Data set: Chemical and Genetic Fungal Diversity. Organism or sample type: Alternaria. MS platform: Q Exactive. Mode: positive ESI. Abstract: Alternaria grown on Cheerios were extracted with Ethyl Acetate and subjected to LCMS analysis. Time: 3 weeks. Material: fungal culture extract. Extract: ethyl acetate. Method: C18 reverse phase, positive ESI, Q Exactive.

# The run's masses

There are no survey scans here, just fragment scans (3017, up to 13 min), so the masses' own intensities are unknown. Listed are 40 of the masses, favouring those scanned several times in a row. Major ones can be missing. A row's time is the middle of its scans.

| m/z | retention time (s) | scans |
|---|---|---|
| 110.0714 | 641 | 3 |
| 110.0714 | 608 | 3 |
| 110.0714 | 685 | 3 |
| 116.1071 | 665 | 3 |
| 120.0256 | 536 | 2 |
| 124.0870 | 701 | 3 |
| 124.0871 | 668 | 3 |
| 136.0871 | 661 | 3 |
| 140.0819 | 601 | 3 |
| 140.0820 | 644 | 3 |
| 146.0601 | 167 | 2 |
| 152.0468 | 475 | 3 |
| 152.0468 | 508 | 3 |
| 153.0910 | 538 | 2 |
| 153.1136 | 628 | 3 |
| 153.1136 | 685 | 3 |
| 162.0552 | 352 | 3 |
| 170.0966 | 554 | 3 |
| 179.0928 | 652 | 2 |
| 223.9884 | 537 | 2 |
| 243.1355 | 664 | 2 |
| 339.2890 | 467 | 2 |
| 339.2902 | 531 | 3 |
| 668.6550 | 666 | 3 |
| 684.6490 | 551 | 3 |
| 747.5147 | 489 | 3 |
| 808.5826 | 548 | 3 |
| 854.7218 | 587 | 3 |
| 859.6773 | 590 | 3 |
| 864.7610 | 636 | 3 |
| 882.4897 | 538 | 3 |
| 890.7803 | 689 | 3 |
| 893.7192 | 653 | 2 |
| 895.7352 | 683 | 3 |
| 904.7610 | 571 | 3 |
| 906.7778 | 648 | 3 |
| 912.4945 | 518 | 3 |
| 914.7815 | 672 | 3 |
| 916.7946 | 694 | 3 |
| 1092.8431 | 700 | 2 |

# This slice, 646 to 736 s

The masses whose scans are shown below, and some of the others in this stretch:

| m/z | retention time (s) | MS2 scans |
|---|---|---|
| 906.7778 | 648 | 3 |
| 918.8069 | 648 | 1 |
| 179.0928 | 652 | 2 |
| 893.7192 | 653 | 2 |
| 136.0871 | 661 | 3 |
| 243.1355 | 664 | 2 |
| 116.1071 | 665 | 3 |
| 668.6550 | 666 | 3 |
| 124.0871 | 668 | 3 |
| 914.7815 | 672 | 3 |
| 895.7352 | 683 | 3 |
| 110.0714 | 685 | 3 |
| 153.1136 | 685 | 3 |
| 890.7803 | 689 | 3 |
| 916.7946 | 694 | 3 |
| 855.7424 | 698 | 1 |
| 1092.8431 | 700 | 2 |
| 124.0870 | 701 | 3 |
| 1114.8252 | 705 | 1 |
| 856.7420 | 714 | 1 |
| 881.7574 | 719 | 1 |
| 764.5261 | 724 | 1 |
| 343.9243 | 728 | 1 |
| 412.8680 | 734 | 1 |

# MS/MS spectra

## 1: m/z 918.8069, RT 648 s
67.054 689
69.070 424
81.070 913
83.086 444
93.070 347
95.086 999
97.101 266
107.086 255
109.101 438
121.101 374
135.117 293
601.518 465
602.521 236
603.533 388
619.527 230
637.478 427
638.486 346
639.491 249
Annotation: Best ion formula, uncertain: C57H108NO7+.
Assigned peaks:
  619.527: C39H71O5+
  603.533: C39H71O4+
  601.518: C39H69O4+
  135.117: C10H15+
  121.101: C9H13+
  109.101: C8H13+
  107.086: C8H11+
  97.101: C7H13+
  95.086: C7H11+
  93.070: C7H9+
  83.086: C6H11+
  81.070: C6H9+
  69.070: C5H9+
  67.054: C5H7+

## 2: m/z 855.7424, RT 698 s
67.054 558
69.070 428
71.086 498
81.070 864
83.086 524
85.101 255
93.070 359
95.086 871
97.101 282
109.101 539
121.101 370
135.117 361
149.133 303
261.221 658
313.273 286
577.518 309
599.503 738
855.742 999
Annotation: By mass alone: 149.133 C11H17+, 135.117 C10H15+, 121.101 C9H13+, 109.101 C8H13+, 97.101 C7H13+, 95.086 C7H11+, 93.070 C7H9+, 85.101 C6H13+, 83.086 C6H11+, 81.070 C6H9+, 71.086 C5H11+, 69.070 C5H9+, 67.054 C5H7+. Formula: undetermined. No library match.

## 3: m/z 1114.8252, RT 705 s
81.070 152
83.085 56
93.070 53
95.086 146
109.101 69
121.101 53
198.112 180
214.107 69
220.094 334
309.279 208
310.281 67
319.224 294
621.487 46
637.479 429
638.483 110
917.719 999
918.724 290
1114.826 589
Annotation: By mass alone: 121.101 C9H13+, 109.101 C8H13+, 95.086 C7H11+, 93.070 C7H9+, 83.085 C6H11+, 81.070 C6H9+. Formula: undetermined. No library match.

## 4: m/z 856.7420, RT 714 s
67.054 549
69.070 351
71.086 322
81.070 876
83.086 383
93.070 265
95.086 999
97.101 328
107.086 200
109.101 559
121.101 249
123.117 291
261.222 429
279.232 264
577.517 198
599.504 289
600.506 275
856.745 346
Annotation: Best ion formula, uncertain: C54H98NO6+.
Assigned peaks:
  856.745: C54H98NO6+ (precursor)
  599.504: C39H67O4+
  279.232: C18H31O2+
  261.222: C18H29O+
  123.117: C9H15+
  121.101: C9H13+
  109.101: C8H13+
  107.086: C8H11+
  97.101: C7H13+
  95.086: C7H11+
  93.070: C7H9+
  83.086: C6H11+
  81.070: C6H9+
  71.086: C5H11+
  69.070: C5H9+
  67.054: C5H7+

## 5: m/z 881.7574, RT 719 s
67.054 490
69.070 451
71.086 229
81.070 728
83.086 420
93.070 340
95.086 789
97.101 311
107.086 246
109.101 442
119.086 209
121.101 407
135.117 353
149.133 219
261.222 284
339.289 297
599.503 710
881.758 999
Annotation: Best formula C57H100O6 as [M+H]+; not identified further.
Assigned peaks:
  881.758: C57H101O6+ (precursor)
  599.503: C39H67O4+
  339.289: C21H39O3+
  261.222: C18H29O+
  149.133: C11H17+
  135.117: C10H15+
  121.101: C9H13+
  119.086: C9H11+
  109.101: C8H13+
  107.086: C8H11+
  97.101: C7H13+
  95.086: C7H11+
  93.070: C7H9+
  83.086: C6H11+
  81.070: C6H9+
  71.086: C5H11+
  69.070: C5H9+
  67.054: C5H7+

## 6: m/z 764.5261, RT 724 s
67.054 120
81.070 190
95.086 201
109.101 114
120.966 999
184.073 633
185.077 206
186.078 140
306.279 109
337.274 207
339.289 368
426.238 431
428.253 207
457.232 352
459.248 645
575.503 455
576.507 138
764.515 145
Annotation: Precursor ion composition C43H75NO8P+; no structure assigned.
Assigned peaks:
  764.515: C43H75NO8P+ (precursor)
  575.503: C37H67O4+
  339.289: C21H39O3+
  337.274: C21H37O3+
  306.279: C20H36NO+
  184.073: C5H15NO4P+
  109.101: C8H13+
  95.086: C7H11+
  81.070: C6H9+
  67.054: C5H7+

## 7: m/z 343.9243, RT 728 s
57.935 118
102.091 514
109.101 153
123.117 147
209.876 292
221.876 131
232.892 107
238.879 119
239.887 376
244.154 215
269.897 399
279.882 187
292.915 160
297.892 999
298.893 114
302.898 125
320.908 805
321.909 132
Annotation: Reads as inorganic or metal-containing ion. Confidence 0.80.

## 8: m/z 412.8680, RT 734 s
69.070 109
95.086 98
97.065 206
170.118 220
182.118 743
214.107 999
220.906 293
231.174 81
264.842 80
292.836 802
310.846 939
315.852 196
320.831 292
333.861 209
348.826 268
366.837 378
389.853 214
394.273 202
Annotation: By mass alone: 170.118 C9H16NO2+, 97.065 C6H9O+, 95.086 C7H11+, 69.070 C5H9+. Formula: undetermined. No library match.

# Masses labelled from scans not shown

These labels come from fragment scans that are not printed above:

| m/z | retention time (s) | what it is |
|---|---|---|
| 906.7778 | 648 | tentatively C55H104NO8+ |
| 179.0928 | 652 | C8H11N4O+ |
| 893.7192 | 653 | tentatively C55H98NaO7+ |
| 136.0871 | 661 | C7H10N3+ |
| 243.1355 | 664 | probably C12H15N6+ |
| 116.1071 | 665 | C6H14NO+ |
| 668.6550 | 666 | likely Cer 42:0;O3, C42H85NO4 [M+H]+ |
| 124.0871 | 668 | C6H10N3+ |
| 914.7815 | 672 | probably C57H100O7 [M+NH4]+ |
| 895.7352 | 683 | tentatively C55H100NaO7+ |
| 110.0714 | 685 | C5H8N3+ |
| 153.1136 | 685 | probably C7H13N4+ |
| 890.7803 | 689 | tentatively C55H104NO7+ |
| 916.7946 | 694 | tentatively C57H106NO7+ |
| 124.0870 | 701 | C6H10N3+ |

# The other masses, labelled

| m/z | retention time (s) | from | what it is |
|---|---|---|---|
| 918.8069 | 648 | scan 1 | tentatively C57H108NO7+ |
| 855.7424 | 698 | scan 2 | unlabelled |
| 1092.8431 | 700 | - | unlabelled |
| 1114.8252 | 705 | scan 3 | unlabelled |
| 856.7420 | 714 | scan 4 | tentatively C54H98NO6+ |
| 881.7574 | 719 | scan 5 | probably C57H100O6 [M+H]+ |
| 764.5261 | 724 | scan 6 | C43H75NO8P+ |
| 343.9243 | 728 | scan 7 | probably an inorganic or metal-containing ion |
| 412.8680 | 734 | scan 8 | unlabelled |